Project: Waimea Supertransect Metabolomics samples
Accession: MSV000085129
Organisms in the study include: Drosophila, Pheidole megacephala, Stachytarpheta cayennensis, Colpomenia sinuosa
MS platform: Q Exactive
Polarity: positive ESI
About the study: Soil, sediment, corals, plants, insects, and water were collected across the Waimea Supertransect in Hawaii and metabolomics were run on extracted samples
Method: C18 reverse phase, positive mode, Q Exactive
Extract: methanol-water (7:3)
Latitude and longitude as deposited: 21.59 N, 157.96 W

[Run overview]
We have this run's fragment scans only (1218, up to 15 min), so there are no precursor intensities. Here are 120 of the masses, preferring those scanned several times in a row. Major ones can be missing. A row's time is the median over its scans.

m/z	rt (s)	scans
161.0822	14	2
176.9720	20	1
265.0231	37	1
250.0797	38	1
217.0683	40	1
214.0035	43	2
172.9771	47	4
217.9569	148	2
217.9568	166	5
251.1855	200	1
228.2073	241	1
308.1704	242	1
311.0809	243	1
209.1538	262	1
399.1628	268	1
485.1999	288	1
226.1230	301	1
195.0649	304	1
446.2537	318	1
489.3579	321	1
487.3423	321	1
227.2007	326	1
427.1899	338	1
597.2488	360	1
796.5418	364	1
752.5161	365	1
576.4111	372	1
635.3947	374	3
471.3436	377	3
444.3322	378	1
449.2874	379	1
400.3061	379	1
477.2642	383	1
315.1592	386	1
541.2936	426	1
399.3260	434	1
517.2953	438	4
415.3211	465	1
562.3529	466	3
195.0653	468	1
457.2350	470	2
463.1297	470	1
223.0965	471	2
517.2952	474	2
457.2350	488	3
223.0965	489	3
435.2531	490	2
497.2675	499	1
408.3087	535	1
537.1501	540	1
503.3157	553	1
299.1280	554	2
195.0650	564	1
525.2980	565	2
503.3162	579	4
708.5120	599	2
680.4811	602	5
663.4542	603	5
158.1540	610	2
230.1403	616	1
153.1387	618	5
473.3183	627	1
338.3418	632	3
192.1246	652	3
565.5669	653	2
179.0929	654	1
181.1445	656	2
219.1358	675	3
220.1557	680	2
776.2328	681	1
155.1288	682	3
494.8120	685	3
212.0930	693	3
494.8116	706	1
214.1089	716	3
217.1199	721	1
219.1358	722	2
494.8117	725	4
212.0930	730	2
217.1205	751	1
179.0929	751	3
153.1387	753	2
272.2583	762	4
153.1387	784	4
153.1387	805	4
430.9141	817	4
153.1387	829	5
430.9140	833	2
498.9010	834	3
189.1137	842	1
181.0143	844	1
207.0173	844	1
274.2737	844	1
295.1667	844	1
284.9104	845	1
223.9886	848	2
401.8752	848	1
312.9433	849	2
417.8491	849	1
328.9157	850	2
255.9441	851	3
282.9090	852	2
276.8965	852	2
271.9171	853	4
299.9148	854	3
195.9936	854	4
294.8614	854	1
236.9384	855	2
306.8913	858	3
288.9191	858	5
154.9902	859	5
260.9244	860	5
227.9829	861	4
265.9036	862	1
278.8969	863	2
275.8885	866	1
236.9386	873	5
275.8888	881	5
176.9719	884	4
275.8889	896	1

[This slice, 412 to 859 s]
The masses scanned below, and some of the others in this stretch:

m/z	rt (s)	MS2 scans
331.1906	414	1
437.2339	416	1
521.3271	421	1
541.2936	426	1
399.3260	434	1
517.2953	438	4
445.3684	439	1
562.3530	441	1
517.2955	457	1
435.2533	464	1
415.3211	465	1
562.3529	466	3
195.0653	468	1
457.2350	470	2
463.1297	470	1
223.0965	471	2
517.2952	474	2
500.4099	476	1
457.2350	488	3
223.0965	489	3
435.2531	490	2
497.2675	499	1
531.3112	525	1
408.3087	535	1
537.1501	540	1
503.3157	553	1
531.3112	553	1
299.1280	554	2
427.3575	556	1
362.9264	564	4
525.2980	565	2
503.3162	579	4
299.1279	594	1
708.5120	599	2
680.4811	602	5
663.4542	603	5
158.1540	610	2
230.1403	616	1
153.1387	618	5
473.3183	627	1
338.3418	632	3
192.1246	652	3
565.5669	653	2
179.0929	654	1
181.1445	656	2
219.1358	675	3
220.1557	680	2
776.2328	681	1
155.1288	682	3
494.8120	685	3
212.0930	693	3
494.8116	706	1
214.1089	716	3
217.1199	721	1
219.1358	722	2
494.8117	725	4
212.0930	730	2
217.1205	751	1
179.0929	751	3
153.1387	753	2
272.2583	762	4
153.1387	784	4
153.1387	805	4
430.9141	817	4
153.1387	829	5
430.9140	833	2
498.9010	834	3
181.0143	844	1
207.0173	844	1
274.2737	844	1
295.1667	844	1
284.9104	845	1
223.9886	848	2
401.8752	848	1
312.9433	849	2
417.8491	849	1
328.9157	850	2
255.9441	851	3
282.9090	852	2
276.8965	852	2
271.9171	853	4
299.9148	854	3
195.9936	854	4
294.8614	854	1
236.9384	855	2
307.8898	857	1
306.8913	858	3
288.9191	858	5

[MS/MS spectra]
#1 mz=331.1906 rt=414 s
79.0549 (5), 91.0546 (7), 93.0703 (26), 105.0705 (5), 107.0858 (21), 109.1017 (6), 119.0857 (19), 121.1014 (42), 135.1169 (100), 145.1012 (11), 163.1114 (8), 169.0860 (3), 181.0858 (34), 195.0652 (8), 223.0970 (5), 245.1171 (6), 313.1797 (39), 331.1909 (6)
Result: Composition C20H27O4+; not identified further.
Annotated peaks:
  331.1909: C20H27O4+ (precursor)
  313.1797: C20H25O3+ loss of H2O
  245.1171: C15H17O3+ loss of C5H10O
  223.0970: C12H15O4+ loss of C8H12
  195.0652: C10H11O4+ loss of C10H16
  181.0858: C10H13O3+ loss of C10H14O
  163.1114: C11H15O+ loss of C9H12O3
  145.1012: C11H13+ loss of C9H14O4
  135.1169: C10H15+ loss of C10H12O4
  121.1014: C9H13+
  119.0857: C9H11+
  109.1017: C8H13+
  107.0858: C8H11+
  105.0705: C8H9+
  93.0703: C7H9+
  91.0546: C7H7+
  79.0549: C6H7+

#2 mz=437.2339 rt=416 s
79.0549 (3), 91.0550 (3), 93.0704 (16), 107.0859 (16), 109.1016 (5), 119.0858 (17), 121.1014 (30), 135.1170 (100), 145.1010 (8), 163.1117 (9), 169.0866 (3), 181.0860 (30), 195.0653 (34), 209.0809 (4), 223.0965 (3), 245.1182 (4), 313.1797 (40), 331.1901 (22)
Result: Low-mass fragments fit 145.1010 C11H13+, 135.1170 C10H15+, 121.1014 C9H13+, 119.0858 C9H11+, 109.1016 C8H13+, 107.0859 C8H11+, 93.0704 C7H9+. Tentative formulas, best first: C27H33O5+ 0.34. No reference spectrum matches.

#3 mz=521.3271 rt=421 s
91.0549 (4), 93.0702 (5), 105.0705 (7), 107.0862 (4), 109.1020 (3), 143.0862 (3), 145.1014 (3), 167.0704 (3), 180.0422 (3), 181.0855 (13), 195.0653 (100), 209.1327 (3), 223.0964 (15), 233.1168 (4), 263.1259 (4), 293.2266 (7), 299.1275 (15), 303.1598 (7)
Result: Best ion formula, uncertain: C33H45O5+.
Annotated peaks:
  303.1598: C18H23O4+
  299.1275: C18H19O4+
  293.2266: C22H29+
  233.1168: C14H17O3+
  223.0964: C12H15O4+
  195.0653: C10H11O4+
  181.0855: C10H13O3+
  107.0862: C8H11+
  105.0705: C8H9+
  93.0702: C7H9+
  91.0549: C7H7+

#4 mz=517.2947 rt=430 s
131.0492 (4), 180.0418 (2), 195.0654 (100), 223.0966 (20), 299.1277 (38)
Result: Tentative formulas, best first: C33H41O5+ 0.79. If right, neutral C33H40O5, [M+H]+. If C33H41O5+: peaks explained: 299.1277 C18H19O4+, 223.0966 C12H15O4+, 195.0654 C10H11O4+, 131.0492 C9H7O+. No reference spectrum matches.

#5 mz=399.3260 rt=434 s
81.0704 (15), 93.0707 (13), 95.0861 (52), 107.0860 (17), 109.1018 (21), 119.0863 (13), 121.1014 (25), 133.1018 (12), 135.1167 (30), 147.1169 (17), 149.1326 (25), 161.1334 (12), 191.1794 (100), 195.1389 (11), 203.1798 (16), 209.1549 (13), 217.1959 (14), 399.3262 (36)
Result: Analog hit: Obeticholic acid | CCC1C(O)C2C3CCC(C(C)CCC(=O)O)C3(C)CCC2C2(C)CCC(O)CC12 | [M+H-2H2O]+ | delta +14.0157 | +CH2. Ion formula C27H43O2+. Reads as one more CH2 (methylated form or homolog). The formula is firmer than the structure.
Annotated peaks:
  399.3262: C27H43O2+ (precursor)
  217.1959: C16H25+ loss of C11H18O2
  209.1549: C13H21O2+ loss of C14H22
  203.1798: C15H23+ loss of C12H20O2
  195.1389: C12H19O2+
  191.1794: C14H23+
  161.1334: C12H17+
  149.1326: C11H17+
  147.1169: C11H15+
  135.1167: C10H15+
  133.1018: C10H13+
  121.1014: C9H13+
  119.0863: C9H11+
  109.1018: C8H13+
  107.0860: C8H11+
  95.0861: C7H11+
  93.0707: C7H9+
  81.0704: C6H9+

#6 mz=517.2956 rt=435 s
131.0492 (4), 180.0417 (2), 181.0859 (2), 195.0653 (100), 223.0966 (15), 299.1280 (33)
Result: Tentative formulas, best first: C33H41O5+ 0.80. If C33H41O5+: fragment formulas: 299.1280 C18H19O4+, 223.0966 C12H15O4+, 195.0653 C10H11O4+. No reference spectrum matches.

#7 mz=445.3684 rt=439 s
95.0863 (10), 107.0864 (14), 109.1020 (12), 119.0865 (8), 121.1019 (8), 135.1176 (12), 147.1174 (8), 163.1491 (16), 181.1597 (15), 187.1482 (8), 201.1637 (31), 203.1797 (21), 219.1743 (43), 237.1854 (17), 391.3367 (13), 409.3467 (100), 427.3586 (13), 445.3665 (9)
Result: Composition C29H49O3+; not identified further.
Annotated peaks:
  445.3665: C29H49O3+ (precursor)
  427.3586: C29H47O2+ loss of H2O
  409.3467: C29H45O+ loss of 2 H2O
  391.3367: C29H43+ loss of 3 H2O
  237.1854: C15H25O2+
  219.1743: C15H23O+
  203.1797: C15H23+
  201.1637: C15H21+
  187.1482: C14H19+
  181.1597: C12H21O+
  163.1491: C12H19+
  147.1174: C11H15+
  135.1176: C10H15+
  121.1019: C9H13+
  119.0865: C9H11+
  109.1020: C8H13+
  107.0864: C8H11+
  95.0863: C7H11+

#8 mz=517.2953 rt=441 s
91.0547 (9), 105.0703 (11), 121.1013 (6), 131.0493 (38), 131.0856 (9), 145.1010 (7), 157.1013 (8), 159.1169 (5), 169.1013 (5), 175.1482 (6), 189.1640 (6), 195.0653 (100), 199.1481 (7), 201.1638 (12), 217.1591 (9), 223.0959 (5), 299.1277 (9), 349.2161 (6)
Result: Tentative formulas, best first: C33H41O5+ 0.72. If C33H41O5+: peaks explained: 349.2161 C24H29O2+, 299.1277 C18H19O4+, 217.1591 C15H21O+, 201.1638 C15H21+, 199.1481 C15H19+, 195.0653 C10H11O4+, 189.1640 C14H21+, 175.1482 C13H19+, 169.1013 C13H13+, 159.1169 C12H15+, 157.1013 C12H13+, 145.1010 C11H13+, 131.0856 C10H11+, 131.0493 C9H7O+, 121.1013 C9H13+, 105.0703 C8H9+, 91.0547 C7H7+. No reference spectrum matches.

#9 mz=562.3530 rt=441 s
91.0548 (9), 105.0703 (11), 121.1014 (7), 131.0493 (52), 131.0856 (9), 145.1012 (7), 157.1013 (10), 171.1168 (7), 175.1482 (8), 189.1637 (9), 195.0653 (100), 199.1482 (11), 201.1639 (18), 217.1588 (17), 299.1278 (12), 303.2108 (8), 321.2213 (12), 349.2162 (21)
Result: Tentative formulas, best first: C35H48NO5+ 0.73. If C35H48NO5+: fragments: 349.2162 C24H29O2+, 321.2213 C23H29O+, 303.2108 C23H27+, 299.1278 C18H19O4+, 217.1588 C15H21O+, 201.1639 C15H21+, 199.1482 C15H19+, 195.0653 C10H11O4+, 189.1637 C14H21+, 175.1482 C13H19+, 171.1168 C13H15+, 157.1013 C12H13+, 145.1012 C11H13+, 131.0856 C10H11+, 131.0493 C9H7O+, 121.1014 C9H13+, 105.0703 C8H9+, 91.0548 C7H7+. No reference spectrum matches.

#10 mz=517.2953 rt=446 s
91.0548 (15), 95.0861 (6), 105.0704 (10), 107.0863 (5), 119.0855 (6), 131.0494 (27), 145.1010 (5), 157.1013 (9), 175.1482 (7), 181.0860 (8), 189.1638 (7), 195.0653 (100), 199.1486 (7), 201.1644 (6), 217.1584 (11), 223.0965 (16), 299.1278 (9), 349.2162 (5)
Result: Tentative formulas, best first: C33H41O5+ 0.74. If C33H41O5+: assigned product ions: 349.2162 C24H29O2+, 299.1278 C18H19O4+, 223.0965 C12H15O4+, 217.1584 C15H21O+, 201.1644 C15H21+, 199.1486 C15H19+, 195.0653 C10H11O4+, 189.1638 C14H21+, 181.0860 C10H13O3+, 175.1482 C13H19+, 157.1013 C12H13+, 145.1010 C11H13+, 131.0494 C9H7O+, 119.0855 C9H11+, 107.0863 C8H11+, 105.0704 C8H9+, 95.0861 C7H11+, 91.0548 C7H7+. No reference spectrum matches.

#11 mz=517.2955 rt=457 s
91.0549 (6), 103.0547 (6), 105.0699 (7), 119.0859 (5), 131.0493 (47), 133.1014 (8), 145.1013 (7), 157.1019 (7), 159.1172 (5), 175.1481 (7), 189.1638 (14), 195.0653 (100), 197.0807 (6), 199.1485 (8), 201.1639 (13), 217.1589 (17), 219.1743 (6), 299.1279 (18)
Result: Tentative formulas, best first: C33H41O5+ 0.73. If C33H41O5+: peaks explained: 299.1279 C18H19O4+, 219.1743 C15H23O+, 217.1589 C15H21O+, 201.1639 C15H21+, 199.1485 C15H19+, 197.0807 C10H13O4+, 195.0653 C10H11O4+, 189.1638 C14H21+, 175.1481 C13H19+, 159.1172 C12H15+, 157.1019 C12H13+, 145.1013 C11H13+, 133.1014 C10H13+, 131.0493 C9H7O+, 119.0859 C9H11+, 105.0699 C8H9+, 103.0547 C8H7+, 91.0549 C7H7+. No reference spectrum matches.

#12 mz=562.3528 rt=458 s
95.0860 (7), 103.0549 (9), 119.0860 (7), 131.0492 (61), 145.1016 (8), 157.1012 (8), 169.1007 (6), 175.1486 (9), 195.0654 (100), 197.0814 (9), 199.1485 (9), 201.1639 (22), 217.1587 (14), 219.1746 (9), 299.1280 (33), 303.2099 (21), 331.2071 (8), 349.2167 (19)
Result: Tentative formulas, best first: C35H48NO5+ 0.67. If C35H48NO5+: peaks explained: 349.2167 C24H29O2+, 331.2071 C24H27O+, 299.1280 C18H19O4+, 219.1746 C15H23O+, 217.1587 C15H21O+, 201.1639 C15H21+, 199.1485 C15H19+, 197.0814 C10H13O4+, 195.0654 C10H11O4+, 175.1486 C13H19+, 169.1007 C13H13+, 157.1012 C12H13+, 145.1016 C11H13+, 131.0492 C9H7O+, 119.0860 C9H11+, 103.0549 C8H7+, 95.0860 C7H11+. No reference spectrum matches.

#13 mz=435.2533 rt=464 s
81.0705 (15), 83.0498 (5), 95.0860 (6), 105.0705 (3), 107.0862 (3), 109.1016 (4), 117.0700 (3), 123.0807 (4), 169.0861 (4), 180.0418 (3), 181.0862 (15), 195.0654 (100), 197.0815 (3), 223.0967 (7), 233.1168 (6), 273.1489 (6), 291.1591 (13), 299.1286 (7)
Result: Ion C28H35O4+, likely [M+H]+ of C28H34O4; structure open. Likely class: Diarylheptanoids.
Annotated peaks:
  299.1286: C18H19O4+ loss of C10H16
  291.1591: C17H23O4+ loss of C11H12
  273.1489: C17H21O3+ loss of C11H14O
  233.1168: C14H17O3+
  223.0967: C12H15O4+
  195.0654: C10H11O4+
  181.0862: C10H13O3+
  169.0861: C9H13O3+
  95.0860: C7H11+
  83.0498: C5H7O+
  81.0705: C6H9+
Possible structures for C28H34O4 [M+H]+ (probability):
  COc1c(C)c(O)c(C)c(O)c1C(=O)C1C(CC=C(C)C)C(C)=CCC1c1ccccc1 (17%)
  COc1c(C)c(O)c(C)c(O)c1C(=O)C1CC=C(CCC=C(C)C)CC1c1ccccc1 (16%)
  COc1c(C)c(O)c(C)c(O)c1C(=O)C1CC=C(C)C(CC=C(C)C)C1c1ccccc1 (10%)
  COc1c(C)c(O)c(C)c(O)c1C(=O)C1CC(CCC=C(C)C)=CCC1c1ccccc1 (7%)
  COc1cc(OC)c(C(=O)C2CC=C(CCC=C(C)C)CC2c2ccccc2)c(OC)c1 (5%)
  other (45%)

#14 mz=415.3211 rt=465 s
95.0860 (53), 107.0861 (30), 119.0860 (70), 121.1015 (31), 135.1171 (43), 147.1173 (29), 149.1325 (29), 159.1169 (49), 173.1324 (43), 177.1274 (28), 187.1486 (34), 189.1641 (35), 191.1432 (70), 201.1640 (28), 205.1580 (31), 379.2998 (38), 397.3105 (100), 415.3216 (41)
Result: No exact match. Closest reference: Obeticholic acid, CCC1C(O)C2C3CCC(C(C)CCC(=O)O)C3(C)CCC2C2(C)CCC(O)CC12 ([M+H-2H2O]+ 385.3101), shifted by +30.0106 (+CH2O). Ion formula C27H43O3+. Treat the relationship as a lead only.
Annotated peaks:
  415.3216: C27H43O3+ (precursor)
  201.1640: C15H21+
  191.1432: C13H19O+
  189.1641: C14H21+
  187.1486: C14H19+
  177.1274: C12H17O+
  173.1324: C13H17+
  159.1169: C12H15+
  149.1325: C11H17+
  147.1173: C11H15+
  135.1171: C10H15+
  121.1015: C9H13+
  119.0860: C9H11+
  107.0861: C8H11+
  95.0860: C7H11+

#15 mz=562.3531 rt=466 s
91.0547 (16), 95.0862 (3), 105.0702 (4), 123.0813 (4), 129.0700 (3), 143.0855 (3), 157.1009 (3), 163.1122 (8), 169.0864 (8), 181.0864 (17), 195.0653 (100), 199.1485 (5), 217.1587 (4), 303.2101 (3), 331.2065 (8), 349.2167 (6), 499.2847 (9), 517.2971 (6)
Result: Tentative formulas, best first: C35H48NO5+ 0.72. If C35H48NO5+: fragment formulas: 517.2971 C33H41O5+, 499.2847 C33H39O4+, 349.2167 C24H29O2+, 331.2065 C24H27O+, 217.1587 C15H21O+, 199.1485 C15H19+, 195.0653 C10H11O4+, 181.0864 C10H13O3+, 169.0864 C9H13O3+, 163.1122 C11H15O+, 123.0813 C8H11O+, 105.0702 C8H9+, 91.0547 C7H7+. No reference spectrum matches.

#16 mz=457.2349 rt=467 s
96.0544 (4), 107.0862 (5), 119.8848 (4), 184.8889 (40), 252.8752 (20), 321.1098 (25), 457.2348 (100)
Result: Best ion formula, uncertain: C28H34NaO4+. Another ion of the same compound would help confirm this.

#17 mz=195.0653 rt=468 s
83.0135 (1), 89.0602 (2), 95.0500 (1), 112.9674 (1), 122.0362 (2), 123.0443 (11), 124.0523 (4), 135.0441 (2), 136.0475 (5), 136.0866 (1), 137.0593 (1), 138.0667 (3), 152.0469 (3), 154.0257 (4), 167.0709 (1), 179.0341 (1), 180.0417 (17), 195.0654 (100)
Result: Composition C10H11O4+; not identified further.
Annotated peaks:
  195.0654: C10H11O4+ (precursor)
  180.0417: C9H8O4+•
  179.0341: C9H7O4+ loss of CH4
  154.0257: C7H6O4+•
  152.0469: C8H8O3+•
  137.0593: C8H9O2+ loss of C2H2O2
  135.0441: C8H7O2+ loss of C2H4O2
  124.0523: C7H8O2+•
  123.0443: C7H7O2+ loss of C3H4O2
  122.0362: C7H6O2+•
  95.0500: C6H7O+ loss of C4H4O3
  83.0135: C4H3O2+ loss of C6H8O2

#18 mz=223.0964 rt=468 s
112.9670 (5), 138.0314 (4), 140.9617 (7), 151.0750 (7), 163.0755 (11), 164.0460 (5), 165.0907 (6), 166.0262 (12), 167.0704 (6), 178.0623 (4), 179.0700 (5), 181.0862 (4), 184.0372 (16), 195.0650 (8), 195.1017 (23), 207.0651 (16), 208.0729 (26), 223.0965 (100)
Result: Composition C12H15O4+; not identified further.
Annotated peaks:
  223.0965: C12H15O4+ (precursor)
  208.0729: C11H12O4+•
  207.0651: C11H11O4+ loss of CH4
  195.1017: C11H15O3+ loss of CO
  195.0650: C10H11O4+ loss of C2H4
  181.0862: C10H13O3+ loss of C2H2O
  179.0700: C10H11O3+ loss of C2H4O
  178.0623: C10H10O3+•
  167.0704: C9H11O3+ loss of C3H4O
  166.0262: C8H6O4+•
  165.0907: C10H13O2+ loss of C2H2O2
  163.0755: C10H11O2+ loss of C2H4O2
  151.0750: C9H11O2+ loss of C3H4O2
  138.0314: C7H6O3+•

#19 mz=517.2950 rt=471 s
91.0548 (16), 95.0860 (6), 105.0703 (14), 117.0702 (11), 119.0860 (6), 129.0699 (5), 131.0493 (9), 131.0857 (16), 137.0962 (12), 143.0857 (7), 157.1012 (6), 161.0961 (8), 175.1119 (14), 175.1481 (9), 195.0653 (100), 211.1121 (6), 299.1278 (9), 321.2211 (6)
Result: Tentative formulas, best first: C33H41O5+ 0.75. If C33H41O5+: assigned ions: 321.2211 C23H29O+, 299.1278 C18H19O4+, 211.1121 C15H15O+, 195.0653 C10H11O4+, 175.1481 C13H19+, 175.1119 C12H15O+, 161.0961 C11H13O+, 157.1012 C12H13+, 143.0857 C11H11+, 137.0962 C9H13O+, 131.0857 C10H11+, 131.0493 C9H7O+, 129.0699 C10H9+, 119.0860 C9H11+, 117.0702 C9H9+, 105.0703 C8H9+, 95.0860 C7H11+, 91.0548 C7H7+. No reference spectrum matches.

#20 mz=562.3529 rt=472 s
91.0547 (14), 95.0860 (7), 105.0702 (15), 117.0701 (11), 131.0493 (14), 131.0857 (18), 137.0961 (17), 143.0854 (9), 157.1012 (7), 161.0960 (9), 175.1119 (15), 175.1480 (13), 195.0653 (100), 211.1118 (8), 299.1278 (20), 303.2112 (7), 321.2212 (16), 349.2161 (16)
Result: Tentative formulas, best first: C35H48NO5+ 0.72. If C35H48NO5+: peaks explained: 349.2161 C24H29O2+, 321.2212 C23H29O+, 303.2112 C23H27+, 299.1278 C18H19O4+, 211.1118 C15H15O+, 195.0653 C10H11O4+, 175.1480 C13H19+, 175.1119 C12H15O+, 161.0960 C11H13O+, 157.1012 C12H13+, 143.0854 C11H11+, 137.0961 C9H13O+, 131.0857 C10H11+, 131.0493 C9H7O+, 117.0701 C9H9+, 105.0702 C8H9+, 95.0860 C7H11+, 91.0547 C7H7+. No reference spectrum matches.

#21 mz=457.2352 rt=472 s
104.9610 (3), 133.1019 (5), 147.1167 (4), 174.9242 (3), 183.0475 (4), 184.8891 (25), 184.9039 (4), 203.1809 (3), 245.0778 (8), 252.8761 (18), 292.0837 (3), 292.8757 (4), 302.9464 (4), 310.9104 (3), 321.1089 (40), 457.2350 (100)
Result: Low-mass fragments fit 147.1167 C11H15+, 133.1019 C10H13+. No confident formula. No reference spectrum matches.

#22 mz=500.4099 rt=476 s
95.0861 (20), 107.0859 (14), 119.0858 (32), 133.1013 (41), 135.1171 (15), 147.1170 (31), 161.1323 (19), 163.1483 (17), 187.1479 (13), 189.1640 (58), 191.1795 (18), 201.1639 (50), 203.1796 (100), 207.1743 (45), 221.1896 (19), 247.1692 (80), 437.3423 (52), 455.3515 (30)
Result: Composition C32H54NO3+; not identified further.
Annotated peaks:
  455.3515: C30H47O3+ loss of C2H7N
  437.3423: C30H45O2+
  247.1692: C16H23O2+
  221.1896: C15H25O+
  207.1743: C14H23O+
  203.1796: C15H23+
  201.1639: C15H21+
  191.1795: C14H23+
  189.1640: C14H21+
  187.1479: C14H19+
  163.1483: C12H19+
  161.1323: C12H17+
  147.1170: C11H15+
  135.1171: C10H15+
  133.1013: C10H13+
  119.0858: C9H11+
  107.0859: C8H11+
  95.0861: C7H11+

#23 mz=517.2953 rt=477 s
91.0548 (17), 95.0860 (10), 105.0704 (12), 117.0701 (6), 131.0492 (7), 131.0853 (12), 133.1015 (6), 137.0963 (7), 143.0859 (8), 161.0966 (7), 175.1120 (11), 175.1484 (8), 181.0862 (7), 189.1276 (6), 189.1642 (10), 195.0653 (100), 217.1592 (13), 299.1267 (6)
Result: Tentative formulas, best first: C33H41O5+ 0.74. If C33H41O5+: fragments: 217.1592 C15H21O+, 195.0653 C10H11O4+, 189.1642 C14H21+, 189.1276 C13H17O+, 181.0862 C10H13O3+, 175.1484 C13H19+, 175.1120 C12H15O+, 161.0966 C11H13O+, 143.0859 C11H11+, 137.0963 C9H13O+, 133.1015 C10H13+, 131.0853 C10H11+, 131.0492 C9H7O+, 117.0701 C9H9+, 105.0704 C8H9+, 95.0860 C7H11+, 91.0548 C7H7+. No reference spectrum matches.

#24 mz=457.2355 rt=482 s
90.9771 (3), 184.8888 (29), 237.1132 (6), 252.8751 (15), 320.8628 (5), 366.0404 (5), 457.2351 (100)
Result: Composition C28H34NaO4+; not identified further. Another ion of the same compound would help confirm this.

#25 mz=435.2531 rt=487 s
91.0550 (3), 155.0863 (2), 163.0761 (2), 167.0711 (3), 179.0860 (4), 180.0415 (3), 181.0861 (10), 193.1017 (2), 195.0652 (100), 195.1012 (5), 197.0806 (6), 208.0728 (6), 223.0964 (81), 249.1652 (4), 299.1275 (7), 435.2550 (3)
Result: Ion C28H35O4+, likely [M+H]+ of C28H34O4; structure open. Likely class: Diarylheptanoids.
Annotated peaks:
  435.2550: C28H35O4+ (precursor)
  299.1275: C18H19O4+ loss of C10H16
  249.1652: C19H21+ loss of C9H14O4
  223.0964: C12H15O4+
  197.0806: C10H13O4+
  195.1012: C11H15O3+
  195.0652: C10H11O4+
  181.0861: C10H13O3+
Possible structures for C28H34O4 [M+H]+ (probability):
  COc1cc(OC)c(C(=O)C2CC=C(CCC=C(C)C)CC2c2ccccc2)c(OC)c1 (16%)
  COc1c(C)c(O)c(C)c(O)c1C(=O)C1CC=C(CCC=C(C)C)CC1c1ccccc1 (11%)
  COc1cc(OC)c(C(=O)C2CC=C(C)C(CC=C(C)C)C2c2ccccc2)c(OC)c1 (6%)
  COc1c(C)c(O)c(C)c(O)c1C(=O)C1CC=C(C)C(CC=C(C)C)C1c1ccccc1 (3%)
  other (64%)

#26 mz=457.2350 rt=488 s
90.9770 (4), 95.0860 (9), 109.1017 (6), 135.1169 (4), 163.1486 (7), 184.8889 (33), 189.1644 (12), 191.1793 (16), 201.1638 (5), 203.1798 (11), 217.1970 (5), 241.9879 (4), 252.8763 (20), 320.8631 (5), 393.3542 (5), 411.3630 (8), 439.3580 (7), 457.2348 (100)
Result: Appears at about the same time as scan 25, and together they fit one molecule, C28H34O4, as [M+H]+ there and [M+Na]+ here. The ion is then C28H34NaO4+.

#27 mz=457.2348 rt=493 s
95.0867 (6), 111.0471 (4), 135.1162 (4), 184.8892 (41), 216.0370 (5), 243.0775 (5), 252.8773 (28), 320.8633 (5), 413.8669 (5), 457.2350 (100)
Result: Comes out with scan 25, and together they fit one molecule, C28H34O4, as [M+H]+ there and [M+Na]+ here. That would make the ion C28H34NaO4+.

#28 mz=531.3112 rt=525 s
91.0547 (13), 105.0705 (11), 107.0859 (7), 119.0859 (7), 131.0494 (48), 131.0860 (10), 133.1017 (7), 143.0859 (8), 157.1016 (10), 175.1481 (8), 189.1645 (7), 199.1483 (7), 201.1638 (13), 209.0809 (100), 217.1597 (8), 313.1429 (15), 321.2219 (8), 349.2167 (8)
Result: Tentative formulas, best first: C34H43O5+ 0.71. If C34H43O5+: fragments: 349.2167 C24H29O2+, 321.2219 C23H29O+, 313.1429 C19H21O4+, 217.1597 C15H21O+, 209.0809 C11H13O4+, 201.1638 C15H21+, 199.1483 C15H19+, 189.1645 C14H21+, 175.1481 C13H19+, 157.1016 C12H13+, 143.0859 C11H11+, 133.1017 C10H13+, 131.0860 C10H11+, 131.0494 C9H7O+, 119.0859 C9H11+, 107.0859 C8H11+, 105.0705 C8H9+, 91.0547 C7H7+. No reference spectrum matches.

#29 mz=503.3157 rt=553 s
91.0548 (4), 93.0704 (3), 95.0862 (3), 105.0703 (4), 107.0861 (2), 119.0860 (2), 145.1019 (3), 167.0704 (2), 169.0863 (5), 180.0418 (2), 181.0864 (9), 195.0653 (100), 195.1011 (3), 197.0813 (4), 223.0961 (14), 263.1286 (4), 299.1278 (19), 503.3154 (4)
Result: Tentative formulas, best first: C33H43O4+ 0.77. If right, neutral C33H42O4, [M+H]+. If C33H43O4+: assigned ions: 299.1278 C18H19O4+, 223.0961 C12H15O4+, 197.0813 C10H13O4+, 195.0653 C10H11O4+, 181.0864 C10H13O3+, 169.0863 C9H13O3+, 91.0548 C7H7+. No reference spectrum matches.

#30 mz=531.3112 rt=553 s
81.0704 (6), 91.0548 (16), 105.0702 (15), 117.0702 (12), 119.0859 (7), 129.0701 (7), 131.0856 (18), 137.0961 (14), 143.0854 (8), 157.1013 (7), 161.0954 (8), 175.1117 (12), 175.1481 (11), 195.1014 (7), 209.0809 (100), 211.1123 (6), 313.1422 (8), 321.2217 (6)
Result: Best ion formula, uncertain: C26H47N2O7S+. This spectrum alone may not be enough to confirm it.
Annotated peaks:
  313.1422: C11H25N2O6S+
  209.0809: C11H13O4+
  195.1014: C11H15O3+
  175.1481: C13H19+
  175.1117: C12H15O+
  157.1013: C12H13+
  143.0854: C11H11+
  137.0961: C9H13O+
  131.0856: C10H11+
  129.0701: C10H9+
  119.0859: C9H11+
  117.0702: C9H9+
  105.0702: C8H9+
  91.0548: C7H7+
  81.0704: C6H9+

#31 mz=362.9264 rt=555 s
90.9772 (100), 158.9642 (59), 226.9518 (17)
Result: Likely salt cluster ion.

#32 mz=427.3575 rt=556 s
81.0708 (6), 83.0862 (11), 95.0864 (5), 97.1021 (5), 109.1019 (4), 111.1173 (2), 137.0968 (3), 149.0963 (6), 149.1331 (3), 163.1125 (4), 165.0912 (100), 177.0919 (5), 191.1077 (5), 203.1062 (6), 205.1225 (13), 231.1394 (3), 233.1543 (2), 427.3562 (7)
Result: Composition C29H47O2+; not identified further. Likely class: Prenol lipids.
Annotated peaks:
  427.3562: C29H47O2+ (precursor)
  205.1225: C13H17O2+
  203.1062: C13H15O2+
  191.1077: C12H15O2+
  177.0919: C11H13O2+
  165.0912: C10H13O2+
  163.1125: C11H15O+
  149.0963: C10H13O+
  97.1021: C7H13+
  95.0864: C7H11+
  83.0862: C6H11+
  81.0708: C6H9+

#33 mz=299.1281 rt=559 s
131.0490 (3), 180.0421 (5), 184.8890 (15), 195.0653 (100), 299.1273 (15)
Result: Ion C18H19O4+, likely [M+H]+ of C18H18O4; structure open.
Annotated peaks:
  299.1273: C18H19O4+ (precursor)
  195.0653: C10H11O4+ loss of C8H8

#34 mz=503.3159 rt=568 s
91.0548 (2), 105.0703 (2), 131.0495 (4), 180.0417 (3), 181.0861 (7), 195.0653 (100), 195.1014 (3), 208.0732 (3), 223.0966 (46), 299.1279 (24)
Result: Tentative formulas, best first: C33H43O4+ 0.79. If C33H43O4+: fragments: 299.1279 C18H19O4+, 223.0966 C12H15O4+, 195.0653 C10H11O4+, 181.0861 C10H13O3+. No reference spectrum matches.

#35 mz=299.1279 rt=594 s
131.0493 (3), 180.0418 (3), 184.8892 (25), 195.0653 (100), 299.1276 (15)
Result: Ion C18H19O4+, likely [M+H]+ of C18H18O4; structure open.
Annotated peaks:
  299.1276: C18H19O4+ (precursor)
  195.0653: C10H11O4+ loss of C8H8

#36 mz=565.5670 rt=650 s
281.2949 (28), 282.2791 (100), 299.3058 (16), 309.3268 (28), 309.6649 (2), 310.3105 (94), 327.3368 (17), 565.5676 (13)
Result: [M+H]+ of C36H72N2O2; probably N-[2-(hexadecanoylamino)ethyl]octadecanamide, CCCCCCCCCCCCCCCCCC(=O)NCCNC(=O)CCCCCCCCCCCCCCC or a near isomer. Likely class: Fatty Acyls.
Annotated peaks:
  565.5676: C36H73N2O2+ (precursor)
  327.3368: C20H43N2O+
  310.3105: C20H40NO+
  309.3268: C20H41N2+
  299.3058: C18H39N2O+
  282.2791: C18H36NO+
  281.2949: C18H37N2+

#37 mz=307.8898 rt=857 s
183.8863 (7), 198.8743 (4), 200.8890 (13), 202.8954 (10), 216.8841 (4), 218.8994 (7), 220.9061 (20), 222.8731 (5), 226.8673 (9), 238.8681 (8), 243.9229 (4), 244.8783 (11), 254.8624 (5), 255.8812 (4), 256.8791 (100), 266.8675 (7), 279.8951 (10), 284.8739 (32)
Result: Likely inorganic or metal-containing ion.

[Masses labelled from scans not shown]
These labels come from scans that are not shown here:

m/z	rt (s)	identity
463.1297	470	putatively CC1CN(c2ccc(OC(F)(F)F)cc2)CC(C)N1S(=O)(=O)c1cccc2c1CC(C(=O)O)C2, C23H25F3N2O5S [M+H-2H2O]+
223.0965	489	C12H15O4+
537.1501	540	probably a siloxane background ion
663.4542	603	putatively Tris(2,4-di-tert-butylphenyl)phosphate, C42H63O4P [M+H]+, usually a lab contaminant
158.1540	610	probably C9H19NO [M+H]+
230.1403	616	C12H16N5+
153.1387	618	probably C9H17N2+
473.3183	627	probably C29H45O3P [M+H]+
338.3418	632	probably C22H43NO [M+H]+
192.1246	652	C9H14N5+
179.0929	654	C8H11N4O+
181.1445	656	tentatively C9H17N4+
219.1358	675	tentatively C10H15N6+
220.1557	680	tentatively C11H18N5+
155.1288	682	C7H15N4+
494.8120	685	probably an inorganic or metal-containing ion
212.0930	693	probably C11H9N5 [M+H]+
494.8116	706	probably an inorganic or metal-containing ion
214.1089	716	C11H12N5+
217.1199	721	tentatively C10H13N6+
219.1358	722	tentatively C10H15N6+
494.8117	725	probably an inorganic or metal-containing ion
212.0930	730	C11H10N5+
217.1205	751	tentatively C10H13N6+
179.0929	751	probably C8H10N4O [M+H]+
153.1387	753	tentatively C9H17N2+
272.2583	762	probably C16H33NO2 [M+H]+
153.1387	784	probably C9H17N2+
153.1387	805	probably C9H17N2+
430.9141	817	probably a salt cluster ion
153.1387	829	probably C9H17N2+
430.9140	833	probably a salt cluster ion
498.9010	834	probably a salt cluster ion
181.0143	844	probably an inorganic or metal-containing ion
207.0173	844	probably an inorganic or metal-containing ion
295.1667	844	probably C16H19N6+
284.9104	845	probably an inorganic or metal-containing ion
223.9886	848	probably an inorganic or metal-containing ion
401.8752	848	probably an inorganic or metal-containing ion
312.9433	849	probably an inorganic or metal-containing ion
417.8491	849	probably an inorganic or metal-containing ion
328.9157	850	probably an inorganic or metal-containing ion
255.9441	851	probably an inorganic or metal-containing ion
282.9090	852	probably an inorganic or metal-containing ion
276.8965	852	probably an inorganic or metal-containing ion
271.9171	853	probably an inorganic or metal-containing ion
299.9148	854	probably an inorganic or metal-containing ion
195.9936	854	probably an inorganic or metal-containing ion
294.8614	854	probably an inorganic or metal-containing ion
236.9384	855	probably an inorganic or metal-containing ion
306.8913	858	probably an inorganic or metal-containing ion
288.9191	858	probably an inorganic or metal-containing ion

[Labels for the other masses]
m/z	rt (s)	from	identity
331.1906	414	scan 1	C20H27O4+
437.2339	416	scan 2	unknown
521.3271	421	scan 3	tentatively C33H45O5+
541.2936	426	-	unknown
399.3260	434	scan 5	C27H43O2+
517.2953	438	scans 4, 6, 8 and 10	unknown
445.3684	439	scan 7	C29H49O3+
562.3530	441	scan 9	unknown
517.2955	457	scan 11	unknown
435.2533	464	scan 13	probably C28H34O4 [M+H]+
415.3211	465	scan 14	C27H43O3+
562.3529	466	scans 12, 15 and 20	unknown
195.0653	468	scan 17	C10H11O4+
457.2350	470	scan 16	tentatively C28H34NaO4+
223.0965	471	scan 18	C12H15O4+
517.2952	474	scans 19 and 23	unknown
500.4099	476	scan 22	C32H54NO3+
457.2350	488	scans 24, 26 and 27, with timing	probably [M+Na]+ of the molecule that gives 435.2531 (C28H34O4)
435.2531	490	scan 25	probably C28H34O4 [M+H]+
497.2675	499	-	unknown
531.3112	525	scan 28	unknown
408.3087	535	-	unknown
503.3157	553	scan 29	unknown
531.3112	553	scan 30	tentatively C26H47N2O7S+
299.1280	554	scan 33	probably C18H18O4 [M+H]+
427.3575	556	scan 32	C29H47O2+
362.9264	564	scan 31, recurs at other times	probably a salt cluster ion (perhaps background, or a peak's tail)
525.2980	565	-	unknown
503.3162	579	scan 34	unknown
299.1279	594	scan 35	probably C18H18O4 [M+H]+
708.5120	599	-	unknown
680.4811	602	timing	probably [M+NH4]+ of the molecule that gives 663.4542 (putatively Tris(2,4-di-tert-butylphenyl)phosphate), usually a lab contaminant
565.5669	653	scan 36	likely N-[2-(hexadecanoylamino)ethyl]octadecanamide or an isomer, C36H72N2O2 [M+H]+, usually a lab contaminant
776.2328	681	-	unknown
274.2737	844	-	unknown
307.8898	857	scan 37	probably an inorganic or metal-containing ion

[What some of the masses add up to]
- At 490 s, 2 masses probably come from one molecule, C28H34O4: 435.2531 [M+H]+ and 457.2350 [M+Na]+.
- At 603 s, 2 masses probably come from one molecule, putatively Tris(2,4-di-tert-butylphenyl)phosphate (C42H63O4P), usually a lab contaminant: 663.4542 [M+H]+ and 680.4811 [M+NH4]+.